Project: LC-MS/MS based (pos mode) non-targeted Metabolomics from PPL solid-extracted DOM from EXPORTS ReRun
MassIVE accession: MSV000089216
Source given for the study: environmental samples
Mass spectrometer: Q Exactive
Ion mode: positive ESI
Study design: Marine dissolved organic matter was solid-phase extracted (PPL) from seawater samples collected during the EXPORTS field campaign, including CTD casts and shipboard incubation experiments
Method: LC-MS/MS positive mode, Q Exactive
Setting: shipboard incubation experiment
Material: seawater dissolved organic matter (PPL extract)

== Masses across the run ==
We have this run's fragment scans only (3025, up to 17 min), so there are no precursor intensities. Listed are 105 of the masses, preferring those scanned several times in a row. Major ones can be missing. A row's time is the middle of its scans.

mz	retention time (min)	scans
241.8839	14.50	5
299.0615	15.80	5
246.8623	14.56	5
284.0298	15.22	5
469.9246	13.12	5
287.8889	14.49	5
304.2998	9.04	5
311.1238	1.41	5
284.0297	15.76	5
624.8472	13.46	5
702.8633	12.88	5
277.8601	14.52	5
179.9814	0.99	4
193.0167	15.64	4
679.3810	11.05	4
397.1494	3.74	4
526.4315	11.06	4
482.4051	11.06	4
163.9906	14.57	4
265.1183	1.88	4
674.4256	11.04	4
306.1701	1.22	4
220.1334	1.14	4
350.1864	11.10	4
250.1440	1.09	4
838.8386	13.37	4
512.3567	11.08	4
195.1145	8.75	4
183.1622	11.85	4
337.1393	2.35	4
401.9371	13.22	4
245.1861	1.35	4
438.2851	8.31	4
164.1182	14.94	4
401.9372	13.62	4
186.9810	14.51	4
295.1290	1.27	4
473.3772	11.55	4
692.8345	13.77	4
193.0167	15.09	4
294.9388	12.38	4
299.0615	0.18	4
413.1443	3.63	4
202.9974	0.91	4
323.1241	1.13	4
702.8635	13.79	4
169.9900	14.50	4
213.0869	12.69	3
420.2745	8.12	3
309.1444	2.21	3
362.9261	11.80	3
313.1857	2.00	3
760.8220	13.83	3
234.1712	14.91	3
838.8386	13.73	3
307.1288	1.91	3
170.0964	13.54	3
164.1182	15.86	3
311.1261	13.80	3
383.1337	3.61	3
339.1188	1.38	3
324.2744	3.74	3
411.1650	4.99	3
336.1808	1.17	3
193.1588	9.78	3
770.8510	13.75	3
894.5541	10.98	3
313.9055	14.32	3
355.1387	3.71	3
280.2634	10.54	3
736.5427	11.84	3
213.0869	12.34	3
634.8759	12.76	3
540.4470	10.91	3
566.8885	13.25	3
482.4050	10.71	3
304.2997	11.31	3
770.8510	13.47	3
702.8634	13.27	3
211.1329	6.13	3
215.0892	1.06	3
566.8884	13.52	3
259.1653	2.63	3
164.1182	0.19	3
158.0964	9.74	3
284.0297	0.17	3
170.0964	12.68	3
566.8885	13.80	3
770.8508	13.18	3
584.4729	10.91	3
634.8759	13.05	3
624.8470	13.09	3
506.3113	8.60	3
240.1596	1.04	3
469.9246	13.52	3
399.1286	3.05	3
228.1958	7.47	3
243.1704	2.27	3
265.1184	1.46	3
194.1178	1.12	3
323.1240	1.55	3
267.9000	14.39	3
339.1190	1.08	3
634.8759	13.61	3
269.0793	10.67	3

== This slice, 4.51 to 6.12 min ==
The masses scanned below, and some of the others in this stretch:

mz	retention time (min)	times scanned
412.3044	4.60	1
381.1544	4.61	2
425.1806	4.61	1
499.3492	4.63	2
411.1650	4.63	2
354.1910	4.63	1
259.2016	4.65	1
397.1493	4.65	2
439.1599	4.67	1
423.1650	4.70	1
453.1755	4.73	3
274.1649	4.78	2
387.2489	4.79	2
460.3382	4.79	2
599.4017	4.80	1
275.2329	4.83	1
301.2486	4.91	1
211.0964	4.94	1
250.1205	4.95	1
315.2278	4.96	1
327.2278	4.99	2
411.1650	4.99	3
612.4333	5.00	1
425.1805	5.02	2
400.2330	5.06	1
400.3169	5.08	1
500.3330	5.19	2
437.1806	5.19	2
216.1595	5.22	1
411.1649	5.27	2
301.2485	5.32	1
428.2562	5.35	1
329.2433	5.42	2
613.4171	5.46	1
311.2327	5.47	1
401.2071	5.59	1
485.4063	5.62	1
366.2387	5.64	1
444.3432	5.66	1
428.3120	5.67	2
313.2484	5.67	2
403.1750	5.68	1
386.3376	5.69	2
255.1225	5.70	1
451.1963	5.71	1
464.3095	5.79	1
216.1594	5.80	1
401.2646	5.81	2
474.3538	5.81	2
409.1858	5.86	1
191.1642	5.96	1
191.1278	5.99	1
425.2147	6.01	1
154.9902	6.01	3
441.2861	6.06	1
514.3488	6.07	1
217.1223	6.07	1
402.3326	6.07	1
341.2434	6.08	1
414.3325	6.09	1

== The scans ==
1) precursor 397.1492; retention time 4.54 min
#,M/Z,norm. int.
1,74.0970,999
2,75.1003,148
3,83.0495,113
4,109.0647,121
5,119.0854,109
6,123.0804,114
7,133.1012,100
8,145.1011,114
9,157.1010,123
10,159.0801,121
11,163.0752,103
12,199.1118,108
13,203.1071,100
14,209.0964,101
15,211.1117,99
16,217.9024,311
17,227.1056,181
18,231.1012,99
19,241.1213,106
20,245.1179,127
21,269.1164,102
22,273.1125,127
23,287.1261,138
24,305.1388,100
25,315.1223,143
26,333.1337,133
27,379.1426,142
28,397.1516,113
Likely formula C19H24O9 ([M+H]+, ion C19H25O9+).

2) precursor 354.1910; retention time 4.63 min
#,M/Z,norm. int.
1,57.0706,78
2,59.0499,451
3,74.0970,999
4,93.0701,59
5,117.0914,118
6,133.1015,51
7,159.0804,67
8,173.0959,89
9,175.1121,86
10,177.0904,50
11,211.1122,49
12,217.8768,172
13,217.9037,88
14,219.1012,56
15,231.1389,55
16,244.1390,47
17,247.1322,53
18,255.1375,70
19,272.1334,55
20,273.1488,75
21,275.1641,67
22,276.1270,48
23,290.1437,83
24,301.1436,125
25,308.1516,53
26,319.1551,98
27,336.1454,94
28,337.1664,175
Composition C18H28NO6+; not identified further.
Annotated peaks: 337.1664 C18H25O6+ (NH3 lost); 319.1551 C18H23O5+ (H2O + NH3 lost); 301.1436 C18H21O4+ (2 H2O + NH3 lost); 275.1641 C17H23O3+ (CH5NO3 lost); 273.1488 C17H21O3+; 231.1389 C15H19O2+ (C3H9NO4 lost); 219.1012 C13H15O3+ (C5H13NO3 lost); 211.1122 C15H15O+; 175.1121 C12H15O+ (C6H13NO5 lost); 173.0959 C12H13O+ (C6H15NO5 lost); 159.0804 C11H11O+ (C7H17NO5 lost); 133.1015 C10H13+; 117.0914 C6H13O2+; 93.0701 C7H9+; 59.0499 C3H7O+; 57.0706 C4H9+

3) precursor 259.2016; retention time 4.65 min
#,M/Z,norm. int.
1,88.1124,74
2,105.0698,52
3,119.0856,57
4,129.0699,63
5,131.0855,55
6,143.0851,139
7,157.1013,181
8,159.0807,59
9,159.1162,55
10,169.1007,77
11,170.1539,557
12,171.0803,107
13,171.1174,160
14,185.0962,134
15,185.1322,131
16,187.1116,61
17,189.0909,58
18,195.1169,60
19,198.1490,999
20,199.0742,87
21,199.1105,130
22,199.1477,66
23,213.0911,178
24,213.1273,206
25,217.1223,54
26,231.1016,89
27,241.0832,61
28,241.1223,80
Best ion formula, uncertain: C13H27N2O3+.
Annotated peaks: 198.1490 C11H20NO2+ (C2H7NO lost); 170.1539 C10H20NO+ (C3H7NO2 lost); 159.1162 C12H15+; 131.0855 C10H11+; 129.0699 C10H9+; 119.0856 C9H11+; 105.0698 C8H9+; 88.1124 C5H14N+ (C8H13NO3 lost)

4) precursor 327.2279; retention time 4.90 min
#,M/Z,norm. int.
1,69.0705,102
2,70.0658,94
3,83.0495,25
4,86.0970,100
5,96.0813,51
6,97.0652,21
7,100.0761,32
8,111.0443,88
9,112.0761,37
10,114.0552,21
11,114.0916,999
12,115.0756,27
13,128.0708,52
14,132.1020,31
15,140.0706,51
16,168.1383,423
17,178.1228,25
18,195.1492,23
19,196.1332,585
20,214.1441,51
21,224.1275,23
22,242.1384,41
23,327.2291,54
Composition C17H31N2O4+; not identified further.
Annotated peaks: 327.2291 C17H31N2O4+ (precursor); 242.1384 C12H20NO4+ (C5H11N lost); 214.1441 C11H20NO3+ (C6H11NO lost); 196.1332 C11H18NO2+ (C6H13NO2 lost); 168.1383 C10H18NO+ (C7H13NO3 lost); 140.0706 C7H10NO2+ (C10H21NO2 lost); 128.0708 C6H10NO2+ (C11H21NO2 lost); 114.0916 C6H12NO+; 111.0443 C6H7O2+; 96.0813 C6H10N+; 86.0970 C5H12N+; 70.0658 C4H8N+; 69.0705 C5H9+

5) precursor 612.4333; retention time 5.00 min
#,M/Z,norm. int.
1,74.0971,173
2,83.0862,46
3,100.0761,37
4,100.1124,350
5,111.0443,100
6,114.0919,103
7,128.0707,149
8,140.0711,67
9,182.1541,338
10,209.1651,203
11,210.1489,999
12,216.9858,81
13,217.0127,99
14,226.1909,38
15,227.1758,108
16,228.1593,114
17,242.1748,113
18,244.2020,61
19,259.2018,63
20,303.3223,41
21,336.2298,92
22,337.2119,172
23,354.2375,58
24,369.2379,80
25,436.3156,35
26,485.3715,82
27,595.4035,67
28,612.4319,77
Likely formula C31H57N5O7 ([M+H]+, ion C31H58N5O7+).
Annotated peaks: 612.4319 C31H58N5O7+ (precursor); 485.3715 C25H49N4O5+ (C6H9NO2 lost); 337.2119 C16H27N5O3+•; 336.2298 C18H30N3O3+; 259.2018 C13H27N2O3+; 244.2020 C12H26N3O2+; 228.1593 C12H22NO3+; 227.1758 C12H23N2O2+; 210.1489 C12H20NO2+; 209.1651 C12H21N2O+; 182.1541 C11H20NO+; 140.0711 C7H10NO2+; 128.0707 C6H10NO2+; 114.0919 C6H12NO+; 111.0443 C6H7O2+; 100.1124 C6H14N+; 83.0862 C6H11+; 74.0971 C4H12N+

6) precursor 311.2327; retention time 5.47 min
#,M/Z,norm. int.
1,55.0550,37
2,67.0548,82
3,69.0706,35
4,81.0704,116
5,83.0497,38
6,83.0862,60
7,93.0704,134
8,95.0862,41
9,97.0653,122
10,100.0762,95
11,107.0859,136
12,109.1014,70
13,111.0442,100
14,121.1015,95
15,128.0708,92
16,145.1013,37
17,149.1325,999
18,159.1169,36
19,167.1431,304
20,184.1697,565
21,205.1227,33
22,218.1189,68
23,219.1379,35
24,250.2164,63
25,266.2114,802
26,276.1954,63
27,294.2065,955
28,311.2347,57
Best ion formula, uncertain: C17H31N2O3+.
Annotated peaks: 311.2347 C17H31N2O3+ (precursor); 294.2065 C17H28NO3+ (NH3 lost); 266.2114 C16H28NO2+ (CH3NO lost); 250.2164 C16H28NO+ (CH3NO2 lost); 184.1697 C11H22NO+ (C6H9NO2 lost); 167.1431 C11H19O+ (C6H12N2O2 lost); 149.1325 C11H17+ (C6H14N2O3 lost); 128.0708 C6H10NO2+ (C11H21NO lost); 121.1015 C9H13+ (C8H18N2O3 lost); 111.0442 C6H7O2+; 109.1014 C8H13+; 107.0859 C8H11+; 100.0762 C5H10NO+; 97.0653 C6H9O+; 95.0862 C7H11+; 93.0704 C7H9+; 83.0862 C6H11+; 81.0704 C6H9+; 67.0548 C5H7+

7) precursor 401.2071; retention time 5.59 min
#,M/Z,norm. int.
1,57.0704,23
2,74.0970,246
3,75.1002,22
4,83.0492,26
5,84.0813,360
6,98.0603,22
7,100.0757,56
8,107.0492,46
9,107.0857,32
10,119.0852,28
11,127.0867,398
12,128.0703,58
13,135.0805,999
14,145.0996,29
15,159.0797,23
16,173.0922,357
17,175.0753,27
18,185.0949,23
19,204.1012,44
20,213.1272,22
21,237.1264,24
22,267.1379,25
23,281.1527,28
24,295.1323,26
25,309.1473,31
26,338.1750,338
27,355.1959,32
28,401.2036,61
Likely formula C22H28N2O5 ([M+H]+, ion C22H29N2O5+).
Possible structures for C22H28N2O5 [M+H]+ (probability): 21% CC(C)(c1ccc(O)cc1)c1ccc(OC(=O)NCCCCC(N)C(=O)O)cc1 (in silico); 79% not listed
Annotated peaks: 401.2036 C22H29N2O5+ (precursor); 338.1750 C21H24NO3+ (CH5NO2 lost); 173.0922 C7H13N2O3+; 135.0805 C9H11O+; 128.0703 C6H10NO2+; 127.0867 C6H11N2O+; 107.0492 C7H7O+; 100.0757 C5H10NO+; 84.0813 C5H10N+; 74.0970 C4H12N+

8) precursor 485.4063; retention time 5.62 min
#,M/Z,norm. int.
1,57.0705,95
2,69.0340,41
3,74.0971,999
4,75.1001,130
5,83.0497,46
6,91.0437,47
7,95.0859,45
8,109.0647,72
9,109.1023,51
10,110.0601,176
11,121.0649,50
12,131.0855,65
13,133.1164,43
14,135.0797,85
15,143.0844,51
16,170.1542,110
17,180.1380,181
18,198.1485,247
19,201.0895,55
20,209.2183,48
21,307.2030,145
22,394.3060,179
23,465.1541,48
Fragments with one fitting formula: 170.1542 C10H20NO+, 131.0855 C10H11+, 110.0601 C6H8NO+, 109.0647 C7H9O+, 74.0971 C4H12N+, 57.0705 C4H9+. Ranked ion formulas (unconfirmed): C26H53N4O4+, score 0.13.

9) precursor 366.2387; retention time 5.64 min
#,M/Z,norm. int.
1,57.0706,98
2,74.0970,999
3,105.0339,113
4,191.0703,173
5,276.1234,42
Best ion formula, uncertain: C19H32N3O4+. This ion alone may not settle the call.
Annotated peaks: 191.0703 C11H11O3+ (C8H21N3O lost); 105.0339 C7H5O+; 74.0970 C4H12N+; 57.0706 C4H9+

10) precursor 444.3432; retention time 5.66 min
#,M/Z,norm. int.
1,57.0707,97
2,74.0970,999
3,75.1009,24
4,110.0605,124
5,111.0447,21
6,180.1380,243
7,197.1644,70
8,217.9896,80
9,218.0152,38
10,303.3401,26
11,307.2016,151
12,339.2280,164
Fragments with one fitting formula: 110.0605 C6H8NO+, 74.0970 C4H12N+. Ranked ion formulas (unconfirmed): C23H46N3O5+, score 0.13.

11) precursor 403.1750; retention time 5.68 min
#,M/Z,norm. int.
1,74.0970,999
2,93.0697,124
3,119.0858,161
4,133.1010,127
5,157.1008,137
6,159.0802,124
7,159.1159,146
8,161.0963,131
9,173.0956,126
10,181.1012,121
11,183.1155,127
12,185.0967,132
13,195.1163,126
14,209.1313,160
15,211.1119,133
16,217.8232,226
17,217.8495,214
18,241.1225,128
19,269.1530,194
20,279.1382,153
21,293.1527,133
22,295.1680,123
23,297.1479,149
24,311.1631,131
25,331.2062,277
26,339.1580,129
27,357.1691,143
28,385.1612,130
Composition C22H27O7+; not identified further.

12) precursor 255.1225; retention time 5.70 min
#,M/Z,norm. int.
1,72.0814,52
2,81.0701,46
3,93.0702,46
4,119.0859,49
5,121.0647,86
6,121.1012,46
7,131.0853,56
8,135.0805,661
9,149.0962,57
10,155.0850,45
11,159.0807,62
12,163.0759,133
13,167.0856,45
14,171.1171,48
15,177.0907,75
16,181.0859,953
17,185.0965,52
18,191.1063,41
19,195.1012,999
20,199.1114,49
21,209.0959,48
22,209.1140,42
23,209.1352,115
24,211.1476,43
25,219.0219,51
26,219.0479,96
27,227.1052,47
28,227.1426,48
Likely formula C13H18O5 ([M+H]+, ion C13H19O5+).
Annotated peaks: 195.1012 C11H15O3+ (C2H4O2 lost); 191.1063 C12H15O2+ (CH2O2 + H2O lost); 181.0859 C10H13O3+ (C3H6O2 lost); 177.0907 C11H13O2+ (C2H6O3 lost); 163.0759 C10H11O2+ (C3H8O3 lost); 159.0807 C11H11O+; 155.0850 C12H11+; 149.0962 C10H13O+ (C3H6O4 lost); 135.0805 C9H11O+ (C4H8O4 lost); 131.0853 C10H11+ (C3H8O5 lost); 121.1012 C9H13+ (C4H6O5 lost); 121.0647 C8H9O+ (C5H10O4 lost); 119.0859 C9H11+ (C4H8O5 lost); 93.0702 C7H9+ (C6H10O5 lost); 81.0701 C6H9+ (C7H10O5 lost)

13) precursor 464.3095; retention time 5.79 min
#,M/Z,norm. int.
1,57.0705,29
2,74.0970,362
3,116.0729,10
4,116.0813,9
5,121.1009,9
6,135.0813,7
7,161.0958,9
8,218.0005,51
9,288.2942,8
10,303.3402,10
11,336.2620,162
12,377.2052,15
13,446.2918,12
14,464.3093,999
Likely formula C23H43N3O5 ([M+Na]+, ion C23H43N3NaO5+). This ion alone may not settle the call.
Annotated peaks: 464.3093 C23H43N3NaO5+ (precursor); 377.2052 C18H30N2NaO5+ (C5H13N lost); 336.2620 C17H35N3NaO2+ (C6H8O3 lost); 74.0970 C4H12N+; 57.0705 C4H9+

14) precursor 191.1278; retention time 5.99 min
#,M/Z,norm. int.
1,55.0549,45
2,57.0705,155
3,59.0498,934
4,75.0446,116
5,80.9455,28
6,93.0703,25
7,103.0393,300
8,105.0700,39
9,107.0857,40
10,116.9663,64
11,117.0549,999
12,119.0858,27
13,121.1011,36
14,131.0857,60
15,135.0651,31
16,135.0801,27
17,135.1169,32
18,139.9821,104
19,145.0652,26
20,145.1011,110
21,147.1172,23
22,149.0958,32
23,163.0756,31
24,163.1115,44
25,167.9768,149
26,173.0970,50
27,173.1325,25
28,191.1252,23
Likely formula C9H18O4 ([M+H]+, ion C9H19O4+).
Annotated peaks: 117.0549 C5H9O3+ (C4H10O lost); 103.0393 C4H7O3+ (C5H12O lost); 75.0446 C3H7O2+ (C6H12O2 lost); 59.0498 C3H7O+ (C6H12O3 lost); 57.0705 C4H9+ (C5H10O4 lost); 55.0549 C4H7+ (C5H12O4 lost)

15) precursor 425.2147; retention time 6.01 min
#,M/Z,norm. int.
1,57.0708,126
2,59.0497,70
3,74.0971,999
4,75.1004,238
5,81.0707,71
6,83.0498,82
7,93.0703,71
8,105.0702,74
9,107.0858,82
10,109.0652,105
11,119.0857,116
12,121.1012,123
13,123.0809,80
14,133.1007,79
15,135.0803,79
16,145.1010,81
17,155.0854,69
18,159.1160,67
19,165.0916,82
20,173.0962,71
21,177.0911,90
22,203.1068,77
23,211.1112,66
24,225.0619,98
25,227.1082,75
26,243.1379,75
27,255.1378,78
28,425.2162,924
Best ion formula, uncertain: C20H34NaO8+. This ion alone may not settle the call.

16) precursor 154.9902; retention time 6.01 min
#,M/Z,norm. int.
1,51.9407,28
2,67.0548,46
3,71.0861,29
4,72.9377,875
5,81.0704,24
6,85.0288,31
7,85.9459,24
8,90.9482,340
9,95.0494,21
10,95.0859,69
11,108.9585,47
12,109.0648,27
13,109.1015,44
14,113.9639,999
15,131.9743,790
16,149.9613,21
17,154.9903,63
Likely inorganic or metal-containing ion.

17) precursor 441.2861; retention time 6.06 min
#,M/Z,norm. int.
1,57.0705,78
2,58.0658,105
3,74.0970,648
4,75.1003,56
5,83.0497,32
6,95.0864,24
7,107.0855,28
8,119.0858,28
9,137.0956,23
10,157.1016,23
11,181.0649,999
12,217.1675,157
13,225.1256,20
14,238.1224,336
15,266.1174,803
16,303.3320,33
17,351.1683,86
Fragments with one fitting formula: 74.0970 C4H12N+, 58.0658 C3H8N+, 57.0705 C4H9+. Ranked ion formulas (unconfirmed): C25H37N4O3+, score 0.45.

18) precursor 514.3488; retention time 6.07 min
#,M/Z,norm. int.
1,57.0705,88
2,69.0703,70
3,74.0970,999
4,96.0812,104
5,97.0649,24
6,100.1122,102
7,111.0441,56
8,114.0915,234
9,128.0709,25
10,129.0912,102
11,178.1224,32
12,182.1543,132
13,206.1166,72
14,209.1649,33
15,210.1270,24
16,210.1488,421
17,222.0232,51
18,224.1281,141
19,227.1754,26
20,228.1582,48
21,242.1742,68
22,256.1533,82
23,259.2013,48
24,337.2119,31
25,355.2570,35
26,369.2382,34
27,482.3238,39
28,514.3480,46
Tentatively COC(=O)CCCCCNC(=O)CCCCCNC(=O)CCCCCNC(=O)CCCCC(=O)OC or a related isomer (C26H47N3O7, [M+H]+).
Possible structures for C26H47N3O7 [M+H]+ (probability): 35% COC(=O)CCCCCNC(=O)CCCCCNC(=O)CCCCCNC(=O)CCCCC(=O)OC; 65% not listed
Annotated peaks: 514.3480 C26H48N3O7+ (precursor); 224.1281 C12H18NO3+; 210.1488 C12H20NO2+; 182.1543 C11H20NO+; 129.0912 C7H13O2+; 114.0915 C6H12NO+; 111.0441 C6H7O2+; 100.1122 C6H14N+; 96.0812 C6H10N+; 74.0970 C4H12N+; 69.0703 C5H9+; 57.0705 C4H9+

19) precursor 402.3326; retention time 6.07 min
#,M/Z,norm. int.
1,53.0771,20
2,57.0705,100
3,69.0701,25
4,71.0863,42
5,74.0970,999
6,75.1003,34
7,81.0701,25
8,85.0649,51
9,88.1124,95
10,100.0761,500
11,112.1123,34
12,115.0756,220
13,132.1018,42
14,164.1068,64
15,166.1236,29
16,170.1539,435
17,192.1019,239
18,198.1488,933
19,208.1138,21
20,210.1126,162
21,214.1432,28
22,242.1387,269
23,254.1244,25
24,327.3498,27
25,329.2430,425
Fragments with one fitting formula: 170.1539 C10H20NO+, 115.0756 C6H11O2+, 100.0761 C5H10NO+, 88.1124 C5H14N+, 85.0649 C5H9O+, 74.0970 C4H12N+. Ranked ion formulas (unconfirmed): C21H44N3O4+, score 0.12.

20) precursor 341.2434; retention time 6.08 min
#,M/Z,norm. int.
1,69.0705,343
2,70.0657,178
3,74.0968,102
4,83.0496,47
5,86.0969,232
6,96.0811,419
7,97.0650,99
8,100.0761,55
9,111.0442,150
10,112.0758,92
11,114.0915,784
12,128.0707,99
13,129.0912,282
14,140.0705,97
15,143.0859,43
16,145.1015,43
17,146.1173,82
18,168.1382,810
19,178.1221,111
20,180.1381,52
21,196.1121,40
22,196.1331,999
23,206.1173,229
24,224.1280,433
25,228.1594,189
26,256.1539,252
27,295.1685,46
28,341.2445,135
Likely formula C18H32N2O4 ([M+H]+, ion C18H33N2O4+).
Annotated peaks: 341.2445 C18H33N2O4+ (precursor); 228.1594 C12H22NO3+ (C6H11NO lost); 224.1280 C12H18NO3+ (C6H15NO lost); 196.1331 C11H18NO2+ (C7H15NO2 lost); 180.1381 C11H18NO+ (C7H15NO3 lost); 178.1221 C11H16NO+ (C7H17NO3 lost); 168.1382 C10H18NO+ (C8H15NO3 lost); 146.1173 C7H16NO2+ (C11H17NO2 lost); 145.1015 C11H13+; 143.0859 C11H11+; 140.0705 C7H10NO2+; 129.0912 C7H13O2+; 128.0707 C6H10NO2+; 114.0915 C6H12NO+; 112.0758 C6H10NO+; 111.0442 C6H7O2+; 100.0761 C5H10NO+; 97.0650 C6H9O+; 96.0811 C6H10N+; 86.0969 C5H12N+; 83.0496 C5H7O+; 74.0968 C4H12N+; 70.0657 C4H8N+; 69.0705 C5H9+

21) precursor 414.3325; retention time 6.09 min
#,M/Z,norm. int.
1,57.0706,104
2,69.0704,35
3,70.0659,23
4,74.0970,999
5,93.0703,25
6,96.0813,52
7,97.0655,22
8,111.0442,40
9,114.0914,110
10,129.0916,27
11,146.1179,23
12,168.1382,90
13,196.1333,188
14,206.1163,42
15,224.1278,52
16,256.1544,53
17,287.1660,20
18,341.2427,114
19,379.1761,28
Fragments with one fitting formula: 114.0914 C6H12NO+, 96.0813 C6H10N+, 74.0970 C4H12N+. Ranked ion formulas (unconfirmed): C22H44N3O4+, score 0.35.

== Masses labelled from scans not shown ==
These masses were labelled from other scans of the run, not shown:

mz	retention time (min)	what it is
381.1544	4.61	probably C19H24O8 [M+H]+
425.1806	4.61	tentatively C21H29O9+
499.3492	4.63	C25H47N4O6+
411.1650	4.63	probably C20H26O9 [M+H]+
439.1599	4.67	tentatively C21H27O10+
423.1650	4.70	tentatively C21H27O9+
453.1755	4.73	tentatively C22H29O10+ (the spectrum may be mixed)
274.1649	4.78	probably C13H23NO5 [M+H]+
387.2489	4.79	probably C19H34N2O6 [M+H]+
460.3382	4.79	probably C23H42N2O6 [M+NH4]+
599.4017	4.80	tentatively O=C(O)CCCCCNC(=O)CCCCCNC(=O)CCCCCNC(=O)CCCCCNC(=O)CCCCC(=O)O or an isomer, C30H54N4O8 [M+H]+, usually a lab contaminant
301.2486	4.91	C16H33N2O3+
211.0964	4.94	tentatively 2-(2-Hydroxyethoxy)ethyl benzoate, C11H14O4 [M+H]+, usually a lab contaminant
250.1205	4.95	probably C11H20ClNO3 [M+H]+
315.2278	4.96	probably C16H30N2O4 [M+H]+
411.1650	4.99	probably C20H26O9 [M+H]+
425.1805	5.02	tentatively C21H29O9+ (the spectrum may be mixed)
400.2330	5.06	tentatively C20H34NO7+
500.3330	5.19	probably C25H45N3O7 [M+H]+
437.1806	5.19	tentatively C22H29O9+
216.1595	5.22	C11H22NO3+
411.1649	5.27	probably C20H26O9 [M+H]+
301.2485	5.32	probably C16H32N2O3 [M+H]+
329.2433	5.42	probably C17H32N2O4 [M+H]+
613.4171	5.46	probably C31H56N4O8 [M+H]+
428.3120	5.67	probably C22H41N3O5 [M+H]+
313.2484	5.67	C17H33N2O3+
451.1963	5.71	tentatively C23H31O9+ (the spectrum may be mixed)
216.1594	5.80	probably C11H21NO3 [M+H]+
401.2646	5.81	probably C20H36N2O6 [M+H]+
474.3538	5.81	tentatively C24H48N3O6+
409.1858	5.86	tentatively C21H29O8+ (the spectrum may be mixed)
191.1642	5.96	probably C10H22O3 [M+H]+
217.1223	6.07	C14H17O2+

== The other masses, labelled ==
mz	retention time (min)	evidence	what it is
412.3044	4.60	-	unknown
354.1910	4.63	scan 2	C18H28NO6+
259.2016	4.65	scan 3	tentatively C13H27N2O3+
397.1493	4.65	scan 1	probably C19H24O9 [M+H]+
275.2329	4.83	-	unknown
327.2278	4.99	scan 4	C17H31N2O4+
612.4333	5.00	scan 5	probably C31H57N5O7 [M+H]+
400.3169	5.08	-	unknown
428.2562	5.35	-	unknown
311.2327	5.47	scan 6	tentatively C17H31N2O3+
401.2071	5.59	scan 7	probably C22H28N2O5 [M+H]+
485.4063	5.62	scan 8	unknown
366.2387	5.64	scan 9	tentatively C19H32N3O4+
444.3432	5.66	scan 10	unknown
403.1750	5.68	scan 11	probably C22H27O7+
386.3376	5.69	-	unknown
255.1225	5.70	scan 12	probably C13H18O5 [M+H]+
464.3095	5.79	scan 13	probably C23H43N3O5 [M+Na]+
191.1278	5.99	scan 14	probably C9H18O4 [M+H]+
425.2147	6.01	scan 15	tentatively C20H34NaO8+
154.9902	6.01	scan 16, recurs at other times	probably an inorganic or metal-containing ion (perhaps background, or a peak's tail)
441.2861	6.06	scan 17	unknown
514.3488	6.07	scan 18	tentatively COC(=O)CCCCCNC(=O)CCCCCNC(=O)CCCCCNC(=O)CCCCC(=O)OC or an isomer, C26H47N3O7 [M+H]+, usually a lab contaminant
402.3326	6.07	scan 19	unknown
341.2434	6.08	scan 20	probably C18H32N2O4 [M+H]+
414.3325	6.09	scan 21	unknown